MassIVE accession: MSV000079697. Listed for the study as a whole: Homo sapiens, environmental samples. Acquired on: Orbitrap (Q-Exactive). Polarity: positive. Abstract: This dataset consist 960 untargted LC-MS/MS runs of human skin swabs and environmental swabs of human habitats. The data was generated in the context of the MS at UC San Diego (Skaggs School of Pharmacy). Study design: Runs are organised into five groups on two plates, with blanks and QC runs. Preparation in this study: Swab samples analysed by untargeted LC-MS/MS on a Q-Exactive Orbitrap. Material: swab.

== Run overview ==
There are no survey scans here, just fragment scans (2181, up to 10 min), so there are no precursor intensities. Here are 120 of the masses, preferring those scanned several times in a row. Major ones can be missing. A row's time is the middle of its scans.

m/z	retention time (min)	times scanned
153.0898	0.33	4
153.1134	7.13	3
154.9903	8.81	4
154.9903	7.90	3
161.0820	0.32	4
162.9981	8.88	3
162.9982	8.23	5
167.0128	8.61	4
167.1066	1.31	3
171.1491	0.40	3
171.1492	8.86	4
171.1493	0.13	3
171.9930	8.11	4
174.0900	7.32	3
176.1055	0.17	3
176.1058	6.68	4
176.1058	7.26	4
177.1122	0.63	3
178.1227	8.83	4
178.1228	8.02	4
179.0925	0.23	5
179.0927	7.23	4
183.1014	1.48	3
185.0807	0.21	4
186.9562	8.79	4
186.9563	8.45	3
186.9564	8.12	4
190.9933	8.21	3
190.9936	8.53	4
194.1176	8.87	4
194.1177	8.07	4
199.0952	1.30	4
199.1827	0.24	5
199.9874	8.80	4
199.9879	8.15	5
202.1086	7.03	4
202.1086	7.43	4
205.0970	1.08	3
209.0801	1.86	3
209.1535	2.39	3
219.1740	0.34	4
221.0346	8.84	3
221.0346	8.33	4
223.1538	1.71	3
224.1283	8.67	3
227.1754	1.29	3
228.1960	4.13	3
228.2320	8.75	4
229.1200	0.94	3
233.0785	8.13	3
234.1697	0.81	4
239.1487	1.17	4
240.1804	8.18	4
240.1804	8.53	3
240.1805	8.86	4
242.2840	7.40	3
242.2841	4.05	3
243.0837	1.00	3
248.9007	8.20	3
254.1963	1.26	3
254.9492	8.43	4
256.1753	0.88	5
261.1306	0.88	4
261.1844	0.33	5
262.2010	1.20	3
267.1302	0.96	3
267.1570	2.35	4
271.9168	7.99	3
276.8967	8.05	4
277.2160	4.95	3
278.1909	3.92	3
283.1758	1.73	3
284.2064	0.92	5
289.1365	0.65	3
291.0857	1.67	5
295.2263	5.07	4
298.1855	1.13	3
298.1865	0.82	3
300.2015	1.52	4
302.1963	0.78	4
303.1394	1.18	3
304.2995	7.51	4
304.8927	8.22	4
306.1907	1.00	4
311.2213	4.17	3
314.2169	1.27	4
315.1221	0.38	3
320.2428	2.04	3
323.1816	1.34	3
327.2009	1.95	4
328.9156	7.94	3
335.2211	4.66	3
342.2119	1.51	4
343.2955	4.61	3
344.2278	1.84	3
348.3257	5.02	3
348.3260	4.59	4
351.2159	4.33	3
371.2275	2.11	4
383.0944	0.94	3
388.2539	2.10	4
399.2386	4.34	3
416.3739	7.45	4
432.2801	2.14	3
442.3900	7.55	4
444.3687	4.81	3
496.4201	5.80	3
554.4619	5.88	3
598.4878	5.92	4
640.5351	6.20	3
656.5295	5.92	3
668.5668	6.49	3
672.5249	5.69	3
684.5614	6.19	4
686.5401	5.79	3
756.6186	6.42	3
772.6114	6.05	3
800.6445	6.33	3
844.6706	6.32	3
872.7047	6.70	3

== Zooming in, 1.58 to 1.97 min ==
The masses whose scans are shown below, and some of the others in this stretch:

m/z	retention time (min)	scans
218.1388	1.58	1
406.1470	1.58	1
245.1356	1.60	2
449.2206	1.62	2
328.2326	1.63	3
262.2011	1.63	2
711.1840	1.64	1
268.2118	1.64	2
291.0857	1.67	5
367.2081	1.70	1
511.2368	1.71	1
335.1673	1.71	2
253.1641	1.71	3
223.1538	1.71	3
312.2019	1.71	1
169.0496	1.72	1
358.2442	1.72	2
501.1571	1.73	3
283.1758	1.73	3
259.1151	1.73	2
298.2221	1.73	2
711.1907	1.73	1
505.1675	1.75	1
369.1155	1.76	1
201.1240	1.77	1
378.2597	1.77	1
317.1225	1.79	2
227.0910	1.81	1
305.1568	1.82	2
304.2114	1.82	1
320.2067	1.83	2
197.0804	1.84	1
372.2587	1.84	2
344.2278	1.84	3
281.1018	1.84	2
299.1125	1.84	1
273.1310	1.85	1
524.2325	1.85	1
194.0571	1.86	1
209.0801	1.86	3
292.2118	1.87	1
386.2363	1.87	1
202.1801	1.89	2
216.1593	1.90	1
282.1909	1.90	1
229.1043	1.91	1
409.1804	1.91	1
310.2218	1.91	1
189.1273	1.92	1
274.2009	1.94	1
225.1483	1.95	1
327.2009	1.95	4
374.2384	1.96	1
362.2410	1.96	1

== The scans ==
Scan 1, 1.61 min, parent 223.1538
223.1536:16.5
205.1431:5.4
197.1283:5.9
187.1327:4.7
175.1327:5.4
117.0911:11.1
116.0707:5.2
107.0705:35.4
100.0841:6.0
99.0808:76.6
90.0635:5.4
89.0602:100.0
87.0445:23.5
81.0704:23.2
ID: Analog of 2,2'-(Oxydimethanediyl)bis(2-ethylpropane-1,3-diol) (CCC(CO)(CO)COCC(CC)(CO)CO); mass difference -28.0313, -C2H4. (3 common, 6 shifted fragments) That gives C10H22O5 ([M+H]+). The link is tentative.
Assigned peaks: 81.0704: C6H9+; 87.0445: C4H7O2+; 89.0602: C4H9O2+ (C6H14O3 lost); 99.0808: C6H11O+; 107.0705: C4H11O3+ (C6H12O2 lost); 117.0911: C6H13O2+ (C4H10O3 lost); 175.1327: C9H19O3+ (CH4O2 lost); 205.1431: C10H21O4+ (H2O lost); 223.1536: precursor

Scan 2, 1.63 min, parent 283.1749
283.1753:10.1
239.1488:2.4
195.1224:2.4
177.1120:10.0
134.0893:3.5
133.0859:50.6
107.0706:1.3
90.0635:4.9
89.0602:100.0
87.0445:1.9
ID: Neutral formula C12H26O7 ([M+H]+); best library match Hexaethylene glycol, SMILES C(COCCOCCO)OCCOCCOCCO. Class: Organic oxygen compounds > Organooxygen compounds.
Assigned peaks: 87.0445: C4H7O2+; 89.0602: C4H9O2+ (C8H18O5 lost); 177.1120: C8H17O4+ (C4H10O3 lost); 195.1224: C8H19O5+ (C4H8O2 lost); 239.1488: C10H23O6+ (C2H4O lost); 283.1753: precursor

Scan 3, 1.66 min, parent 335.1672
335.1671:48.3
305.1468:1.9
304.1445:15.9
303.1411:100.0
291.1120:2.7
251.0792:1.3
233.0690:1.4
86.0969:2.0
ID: Ion C13H28NaO8+, likely [M+Na]+ of C13H28O8; structure open. Another ion of the same compound would help confirm this.
Assigned peaks: 303.1411: C12H24NaO7+ (CH4O lost); 335.1671: precursor

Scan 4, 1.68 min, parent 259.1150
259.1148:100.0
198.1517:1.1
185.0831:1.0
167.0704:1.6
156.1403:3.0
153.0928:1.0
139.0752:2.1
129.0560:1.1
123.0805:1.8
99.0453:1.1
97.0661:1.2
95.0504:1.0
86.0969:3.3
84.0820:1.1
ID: No confident match or formula.

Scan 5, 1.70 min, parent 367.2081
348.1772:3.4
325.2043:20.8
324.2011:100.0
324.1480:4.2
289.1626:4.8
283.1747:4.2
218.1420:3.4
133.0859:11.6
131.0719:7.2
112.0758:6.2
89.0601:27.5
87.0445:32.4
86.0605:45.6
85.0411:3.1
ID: By mass alone: 89.0601 C4H9O2+, 87.0445 C4H7O2+, 86.0605 C4H8NO+. Possible markers: 89.0601 (polyethylene glycol unit).

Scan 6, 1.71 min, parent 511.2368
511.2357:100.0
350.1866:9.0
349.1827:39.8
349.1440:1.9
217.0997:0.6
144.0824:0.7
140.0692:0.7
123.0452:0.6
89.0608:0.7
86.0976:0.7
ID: Ion C20H40NaO13+, likely [M+Na]+ of C20H40O13; structure open. Another ion of the same compound would help confirm this.
Assigned peaks: 349.1827: C14H30NaO8+ (C6H10O5 lost); 511.2357: precursor

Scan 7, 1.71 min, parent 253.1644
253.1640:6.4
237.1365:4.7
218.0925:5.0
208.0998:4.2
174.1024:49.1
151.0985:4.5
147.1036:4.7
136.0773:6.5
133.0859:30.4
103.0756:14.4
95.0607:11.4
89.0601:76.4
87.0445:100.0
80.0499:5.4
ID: Ion C11H25O6+, likely [M+H]+ of C11H24O6; structure open. Class: Organooxygen compounds.
Assigned peaks: 87.0445: C4H7O2+; 89.0601: C4H9O2+ (C7H16O4 lost); 103.0756: C5H11O2+ (C6H14O4 lost); 253.1640: precursor

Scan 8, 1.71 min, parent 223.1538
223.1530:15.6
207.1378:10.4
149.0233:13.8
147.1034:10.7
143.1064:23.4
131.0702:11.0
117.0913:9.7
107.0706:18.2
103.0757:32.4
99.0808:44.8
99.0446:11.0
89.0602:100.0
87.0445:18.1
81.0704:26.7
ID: The ion is C10H23O5+.
Assigned peaks: 81.0704: C6H9+; 87.0445: C4H7O2+; 89.0602: C4H9O2+ (C6H14O3 lost); 99.0446: C5H7O2+; 99.0808: C6H11O+; 103.0757: C5H11O2+ (C5H12O3 lost); 107.0706: C4H11O3+ (C6H12O2 lost); 117.0913: C6H13O2+ (C4H10O3 lost); 143.1064: C8H15O2+; 223.1530: precursor

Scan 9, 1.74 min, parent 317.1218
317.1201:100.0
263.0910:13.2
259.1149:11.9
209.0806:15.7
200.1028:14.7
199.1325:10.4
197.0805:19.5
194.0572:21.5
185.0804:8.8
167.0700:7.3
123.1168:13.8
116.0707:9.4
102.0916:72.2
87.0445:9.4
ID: Neutral losses: 3 H2O to 263.0910, C5H8O4 to 185.0804. By mass alone: 123.1168 C9H15+, 116.0707 C5H10NO2+, 102.0916 C5H12NO+, 87.0445 C4H7O2+.

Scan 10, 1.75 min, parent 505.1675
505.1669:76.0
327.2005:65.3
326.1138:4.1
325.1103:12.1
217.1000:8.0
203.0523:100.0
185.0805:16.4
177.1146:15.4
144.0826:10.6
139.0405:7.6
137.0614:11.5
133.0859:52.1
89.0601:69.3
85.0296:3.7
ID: Likely Hovetrichoside A, COc1cc(C(CO)C(OC2OC(CO)C(O)C(O)C2O)c2ccc(O)c(OC)c2)ccc1O or a close isomer (C23H30O11, [M+Na]+). Class: Stilbenes.
Structure candidates for C23H30O11 [M+Na]+, most likely first: Hovetrichoside A, COc1cc(C(CO)C(OC2OC(CO)C(O)C(O)C2O)c2ccc(O)c(OC)c2)ccc1O (24%); other (76%)
Assigned peaks: 89.0601: C4H9O2+; 185.0805: C9H13O4+; 203.0523: C6H12NaO6+; 325.1103: C10H22NaO10+ (C13H8O lost); 505.1669: precursor

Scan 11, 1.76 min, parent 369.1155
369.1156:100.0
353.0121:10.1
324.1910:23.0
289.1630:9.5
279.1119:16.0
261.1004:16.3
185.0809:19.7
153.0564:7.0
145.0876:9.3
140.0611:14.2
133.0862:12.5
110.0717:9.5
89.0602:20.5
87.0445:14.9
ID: By mass alone: 89.0602 C4H9O2+, 87.0445 C4H7O2+. Possible markers: 89.0602 (polyethylene glycol unit).

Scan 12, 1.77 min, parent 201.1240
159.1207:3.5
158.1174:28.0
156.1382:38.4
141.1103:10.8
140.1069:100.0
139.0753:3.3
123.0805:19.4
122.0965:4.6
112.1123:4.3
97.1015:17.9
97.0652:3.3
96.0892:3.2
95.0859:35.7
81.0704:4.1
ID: Tentative composition C9H17N2O3+. A better scan would help confirm this.
Assigned peaks: 81.0704: C6H9+ (C3H8N2O3 lost); 95.0859: C7H11+ (C2H6N2O3 lost); 97.1015: C7H13+ (C2H4N2O3 lost); 112.1123: C7H14N+ (C2H3NO3 lost); 122.0965: C8H12N+ (CH5NO3 lost); 123.0805: C8H11O+ (CH6N2O2 lost); 140.1069: C8H14NO+ (CH3NO2 lost); 158.1174: C8H16NO2+ (HNCO lost)

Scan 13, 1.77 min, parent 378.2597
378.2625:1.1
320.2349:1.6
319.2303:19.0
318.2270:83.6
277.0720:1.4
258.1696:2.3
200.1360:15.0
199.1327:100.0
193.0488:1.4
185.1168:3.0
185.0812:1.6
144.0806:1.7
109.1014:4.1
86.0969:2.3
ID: Ranked ion formulas (unconfirmed): C17H36N3O6+, score 0.12.

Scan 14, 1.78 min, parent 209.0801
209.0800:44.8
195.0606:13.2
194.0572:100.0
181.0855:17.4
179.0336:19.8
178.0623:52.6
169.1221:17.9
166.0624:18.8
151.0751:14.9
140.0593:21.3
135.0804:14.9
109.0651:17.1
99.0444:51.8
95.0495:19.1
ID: The ion is C11H13O4+.
Assigned peaks: 95.0495: C6H7O+ (C5H6O3 lost); 99.0444: C5H7O2+ (C6H6O2 lost); 109.0651: C7H9O+ (C4H4O3 lost); 135.0804: C9H11O+ (C2H2O3 lost); 151.0751: C9H11O2+ (C2H2O2 lost); 166.0624: C9H10O3+•; 178.0623: C10H10O3+•; 179.0336: C9H7O4+ (C2H6 lost); 181.0855: C10H13O3+ (CO lost); 194.0572: C10H10O4+•; 209.0800: precursor

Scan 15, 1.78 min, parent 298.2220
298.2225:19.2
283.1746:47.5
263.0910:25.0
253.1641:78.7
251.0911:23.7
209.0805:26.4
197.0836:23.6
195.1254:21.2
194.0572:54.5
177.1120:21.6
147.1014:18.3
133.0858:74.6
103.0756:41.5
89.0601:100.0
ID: Ion C13H32NO6+, likely [M+NH4]+ of C13H28O6; structure open.
Assigned peaks: 89.0601: C4H9O2+; 103.0756: C5H11O2+; 147.1014: C7H15O3+; 253.1641: C11H25O6+ (C2H7N lost); 298.2225: precursor

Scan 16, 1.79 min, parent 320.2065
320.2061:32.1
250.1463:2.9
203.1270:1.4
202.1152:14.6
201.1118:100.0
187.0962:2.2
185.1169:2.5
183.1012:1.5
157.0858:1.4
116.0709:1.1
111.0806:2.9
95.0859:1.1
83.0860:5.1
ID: Tentative composition C15H30NO6+. Another ion of the same compound would help confirm this.
Assigned peaks: 83.0860: C6H11+; 201.1118: C10H17O4+ (C5H13NO2 lost); 320.2061: precursor

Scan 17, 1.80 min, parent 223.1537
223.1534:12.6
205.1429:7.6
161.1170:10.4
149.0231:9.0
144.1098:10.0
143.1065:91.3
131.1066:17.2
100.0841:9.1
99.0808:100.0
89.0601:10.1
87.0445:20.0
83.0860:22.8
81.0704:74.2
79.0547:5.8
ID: Ion C10H23O5+, likely [M+H]+ of C10H22O5; structure open.
Assigned peaks: 79.0547: C6H7+; 81.0704: C6H9+; 83.0860: C6H11+; 87.0445: C4H7O2+; 89.0601: C4H9O2+ (C6H14O3 lost); 99.0808: C6H11O+; 131.1066: C7H15O2+ (C3H8O3 lost); 143.1065: C8H15O2+; 161.1170: C8H17O3+ (C2H6O2 lost); 205.1429: C10H21O4+ (H2O lost); 223.1534: precursor

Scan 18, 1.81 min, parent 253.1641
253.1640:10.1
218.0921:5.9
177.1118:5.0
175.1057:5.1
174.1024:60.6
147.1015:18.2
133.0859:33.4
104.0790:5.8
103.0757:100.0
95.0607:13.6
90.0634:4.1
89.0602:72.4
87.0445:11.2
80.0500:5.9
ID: Ion C11H25O6+, likely [M+H]+ of C11H24O6; structure open.
Assigned peaks: 87.0445: C4H7O2+; 89.0602: C4H9O2+ (C7H16O4 lost); 103.0757: C5H11O2+ (C6H14O4 lost); 147.1015: C7H15O3+ (C4H10O3 lost); 177.1118: C8H17O4+ (C3H8O2 lost); 253.1640: precursor

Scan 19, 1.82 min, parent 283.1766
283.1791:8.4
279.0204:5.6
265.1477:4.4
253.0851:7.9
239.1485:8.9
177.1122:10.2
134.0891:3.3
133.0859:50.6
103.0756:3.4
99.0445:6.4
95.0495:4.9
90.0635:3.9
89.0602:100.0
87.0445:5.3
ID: Formula C12H26O7, ion [M+H]+. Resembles Hexaethylene glycol (C(COCCOCCOCCO)OCCOCCO) but not peak for peak; possibly an isomer.
Assigned peaks: 87.0445: C4H7O2+; 89.0602: C4H9O2+ (C8H18O5 lost); 177.1122: C8H17O4+ (C4H10O3 lost); 239.1485: C10H23O6+ (C2H4O lost)

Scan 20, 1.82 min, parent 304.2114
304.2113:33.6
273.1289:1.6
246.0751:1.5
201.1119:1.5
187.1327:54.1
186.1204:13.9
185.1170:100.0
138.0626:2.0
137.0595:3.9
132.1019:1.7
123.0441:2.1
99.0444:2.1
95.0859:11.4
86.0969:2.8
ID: Tentative composition C15H30NO5+. A better scan would help confirm this.
Assigned peaks: 95.0859: C7H11+; 185.1170: C10H17O3+ (C5H13NO2 lost); 187.1327: C10H19O3+ (C5H11NO2 lost); 304.2113: precursor

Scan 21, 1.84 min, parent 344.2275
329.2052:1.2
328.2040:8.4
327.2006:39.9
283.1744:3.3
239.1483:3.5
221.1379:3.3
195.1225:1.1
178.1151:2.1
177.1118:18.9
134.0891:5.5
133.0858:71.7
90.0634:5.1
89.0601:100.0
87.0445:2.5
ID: heptaethylene glycol, OCCOCCOCCOCCOCCOCCOCCO; C14H30O8, [M+NH4]+. No standard was run.
Structure candidates for C14H30O8 [M+NH4]+, most likely first: heptaethylene glycol, OCCOCCOCCOCCOCCOCCOCCO (96%); other (4%)
Assigned peaks: 89.0601: C4H9O2+; 177.1118: C8H17O4+; 327.2006: C14H31O8+ (NH3 lost)

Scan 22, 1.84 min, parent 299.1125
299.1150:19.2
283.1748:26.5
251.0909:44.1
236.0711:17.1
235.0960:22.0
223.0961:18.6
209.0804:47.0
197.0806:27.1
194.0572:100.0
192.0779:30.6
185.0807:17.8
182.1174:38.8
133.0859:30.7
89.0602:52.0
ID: Ion C14H19O7+, likely [M+H]+ of C14H18O7; structure open.
Assigned peaks: 89.0602: C4H9O2+; 185.0807: C9H13O4+ (C5H6O3 lost); 192.0779: C11H12O3+•; 194.0572: C10H10O4+•; 197.0806: C10H13O4+ (C4H6O3 lost); 209.0804: C11H13O4+ (C3H6O3 lost); 223.0961: C12H15O4+ (C2H4O3 lost); 235.0960: C13H15O4+ (CH2O2 + H2O lost); 251.0909: C13H15O5+ (CH4O2 lost); 299.1150: precursor

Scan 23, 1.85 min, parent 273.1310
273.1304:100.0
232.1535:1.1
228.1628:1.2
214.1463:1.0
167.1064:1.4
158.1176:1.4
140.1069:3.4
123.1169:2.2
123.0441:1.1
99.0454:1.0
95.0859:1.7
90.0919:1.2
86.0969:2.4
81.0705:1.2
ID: By mass alone: 123.1169 C9H15+, 95.0859 C7H11+, 90.0919 C4H12NO+, 86.0969 C5H12N+, 81.0705 C6H9+. Possible markers: 86.0969 (leucine or isoleucine immonium).

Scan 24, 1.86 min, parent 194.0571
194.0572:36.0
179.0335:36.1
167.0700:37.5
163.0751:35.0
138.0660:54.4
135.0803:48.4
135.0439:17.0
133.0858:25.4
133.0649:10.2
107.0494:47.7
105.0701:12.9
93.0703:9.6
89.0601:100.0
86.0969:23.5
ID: By mass alone: 138.0660 C6H8N3O+, 89.0601 C4H9O2+, 86.0969 C5H12N+. Possible markers: 89.0601 (polyethylene glycol unit), 86.0969 (leucine or isoleucine immonium).

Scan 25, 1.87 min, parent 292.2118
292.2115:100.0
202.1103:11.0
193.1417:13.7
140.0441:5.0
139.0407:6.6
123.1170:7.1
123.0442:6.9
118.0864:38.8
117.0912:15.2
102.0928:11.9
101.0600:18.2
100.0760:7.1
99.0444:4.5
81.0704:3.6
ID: Tentative composition C14H30NO5+. Another ion of the same compound would help confirm this.
Assigned peaks: 81.0704: C6H9+; 99.0444: C5H7O2+; 100.0760: C5H10NO+ (C9H20O4 lost); 101.0600: C5H9O2+ (C9H21NO3 lost); 117.0912: C6H13O2+ (C8H17NO3 lost); 118.0864: C5H12NO2+ (C9H18O3 lost); 123.0442: C7H7O2+; 123.1170: C9H15+; 292.2115: precursor

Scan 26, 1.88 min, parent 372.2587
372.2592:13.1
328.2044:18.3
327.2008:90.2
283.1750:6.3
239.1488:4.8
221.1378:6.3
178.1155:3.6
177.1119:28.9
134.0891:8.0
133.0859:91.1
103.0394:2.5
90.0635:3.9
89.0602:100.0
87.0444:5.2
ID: Ion C16H38NO8+, likely [M+NH4]+ of C16H34O8; structure open. Class: Organooxygen compounds.
Structure candidates for C16H34O8 [M+NH4]+, most likely first: CCOCCOCCOCCOCCOCCOCCOCCO (20%); other (80%)
Assigned peaks: 87.0444: C4H7O2+; 89.0602: C4H9O2+; 177.1119: C8H17O4+; 239.1488: C10H23O6+ (C6H15NO2 lost); 283.1750: C12H27O7+ (C4H11NO lost); 327.2008: C14H31O8+ (C2H7N lost); 372.2592: precursor

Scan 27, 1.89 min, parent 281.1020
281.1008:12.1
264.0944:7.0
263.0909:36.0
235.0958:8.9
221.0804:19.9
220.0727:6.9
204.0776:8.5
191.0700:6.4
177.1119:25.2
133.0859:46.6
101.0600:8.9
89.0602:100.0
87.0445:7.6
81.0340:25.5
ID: Comes out with scan 22, and together they fit one molecule, C14H18O7, as [M+H]+ there and [M+H-H2O]+ here. So this ion is probably C14H17O6+.
Assigned peaks: 81.0340: C5H5O+; 87.0445: C4H7O2+ (C10H10O4 lost); 89.0602: C4H9O2+ (C10H8O4 lost); 101.0600: C5H9O2+ (C9H8O4 lost); 191.0700: C11H11O3+ (C3H6O3 lost); 221.0804: C12H13O4+ (C2H4O2 lost); 235.0958: C13H15O4+ (CH2O2 lost); 263.0909: C14H15O5+ (H2O lost); 281.1008: precursor

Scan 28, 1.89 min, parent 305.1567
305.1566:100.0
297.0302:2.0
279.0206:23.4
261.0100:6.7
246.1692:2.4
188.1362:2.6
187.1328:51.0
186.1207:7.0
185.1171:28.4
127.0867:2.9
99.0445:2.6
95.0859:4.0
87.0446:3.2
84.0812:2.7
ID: [M+Na]+ of C12H26O7, probably Hexaethylene glycol, OCCOCCOCCOCCOCCOCCO. Another ion of the same compound would help confirm this.
Assigned peaks: 87.0446: C4H7O2+; 95.0859: C7H11+; 99.0445: C5H7O2+; 185.1171: C10H17O3+; 187.1328: C10H19O3+; 305.1566: precursor

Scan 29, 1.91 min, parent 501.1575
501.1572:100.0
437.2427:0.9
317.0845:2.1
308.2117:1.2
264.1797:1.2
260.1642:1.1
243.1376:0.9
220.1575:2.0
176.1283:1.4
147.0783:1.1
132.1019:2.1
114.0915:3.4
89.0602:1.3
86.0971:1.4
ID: By mass alone: 89.0602 C4H9O2+, 86.0971 C5H12N+. Possible markers: 89.0602 (polyethylene glycol unit), 86.0971 (leucine or isoleucine immonium).

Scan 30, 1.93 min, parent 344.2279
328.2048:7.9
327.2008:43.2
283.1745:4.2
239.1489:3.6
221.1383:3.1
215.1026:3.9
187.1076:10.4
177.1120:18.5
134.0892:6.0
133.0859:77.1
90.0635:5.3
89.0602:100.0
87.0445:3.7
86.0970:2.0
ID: heptaethylene glycol, OCCOCCOCCOCCOCCOCCOCCO; C14H30O8, [M+NH4]+. No standard was run. Class: Organooxygen compounds.
Structure candidates for C14H30O8 [M+NH4]+, most likely first: heptaethylene glycol, OCCOCCOCCOCCOCCOCCOCCO (96%); other (4%)
Assigned peaks: 89.0602: C4H9O2+; 177.1120: C8H17O4+; 283.1745: C12H27O7+ (C2H7NO lost); 327.2008: C14H31O8+ (NH3 lost)

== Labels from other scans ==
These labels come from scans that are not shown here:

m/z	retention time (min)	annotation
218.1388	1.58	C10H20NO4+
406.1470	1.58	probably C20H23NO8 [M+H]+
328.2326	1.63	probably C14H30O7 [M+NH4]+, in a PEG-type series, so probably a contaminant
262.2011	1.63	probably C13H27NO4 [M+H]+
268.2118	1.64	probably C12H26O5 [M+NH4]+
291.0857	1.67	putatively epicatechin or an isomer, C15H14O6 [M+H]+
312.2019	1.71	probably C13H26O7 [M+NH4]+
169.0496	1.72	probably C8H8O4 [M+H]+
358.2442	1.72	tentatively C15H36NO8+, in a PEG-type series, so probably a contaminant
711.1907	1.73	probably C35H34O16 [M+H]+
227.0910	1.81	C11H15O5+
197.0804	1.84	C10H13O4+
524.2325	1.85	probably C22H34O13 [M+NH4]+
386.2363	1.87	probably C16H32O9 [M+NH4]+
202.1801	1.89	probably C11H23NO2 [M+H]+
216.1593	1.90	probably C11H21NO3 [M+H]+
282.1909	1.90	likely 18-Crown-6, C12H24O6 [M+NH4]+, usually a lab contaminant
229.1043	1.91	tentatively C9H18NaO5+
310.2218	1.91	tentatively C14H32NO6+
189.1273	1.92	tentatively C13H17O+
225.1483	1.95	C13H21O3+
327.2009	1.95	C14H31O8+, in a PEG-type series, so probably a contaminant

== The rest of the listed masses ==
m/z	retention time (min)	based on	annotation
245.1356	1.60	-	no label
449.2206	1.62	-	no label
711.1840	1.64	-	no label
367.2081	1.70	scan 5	no label
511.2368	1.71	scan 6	probably C20H40O13 [M+Na]+
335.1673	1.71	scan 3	probably C13H28O8 [M+Na]+
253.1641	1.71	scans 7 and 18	probably C11H24O6 [M+H]+
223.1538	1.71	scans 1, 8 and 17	probably C10H22O5 [M+H]+, in a PEG-type series, so probably a contaminant
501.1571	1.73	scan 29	no label
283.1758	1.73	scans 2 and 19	putatively Hexaethylene glycol, C12H26O7 [M+H]+, usually a lab contaminant
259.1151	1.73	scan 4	no label
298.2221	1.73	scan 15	probably C13H28O6 [M+NH4]+
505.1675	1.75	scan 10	likely Hovetrichoside A or an isomer, C23H30O11 [M+Na]+
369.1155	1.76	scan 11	no label
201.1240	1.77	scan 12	tentatively C9H17N2O3+
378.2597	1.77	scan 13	no label
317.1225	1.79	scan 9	no label
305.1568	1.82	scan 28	likely Hexaethylene glycol, C12H26O7 [M+Na]+, usually a lab contaminant
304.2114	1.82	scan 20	tentatively C15H30NO5+
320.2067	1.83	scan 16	tentatively C15H30NO6+
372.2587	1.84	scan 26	probably C16H34O8 [M+NH4]+, in a PEG-type series, so probably a contaminant
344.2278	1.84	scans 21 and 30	heptaethylene glycol, C14H30O8 [M+NH4]+, usually a lab contaminant
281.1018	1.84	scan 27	C14H17O6+
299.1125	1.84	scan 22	probably C14H18O7 [M+H]+
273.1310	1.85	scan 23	no label
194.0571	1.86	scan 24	no label
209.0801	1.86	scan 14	C11H13O4+
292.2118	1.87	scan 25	tentatively C14H30NO5+
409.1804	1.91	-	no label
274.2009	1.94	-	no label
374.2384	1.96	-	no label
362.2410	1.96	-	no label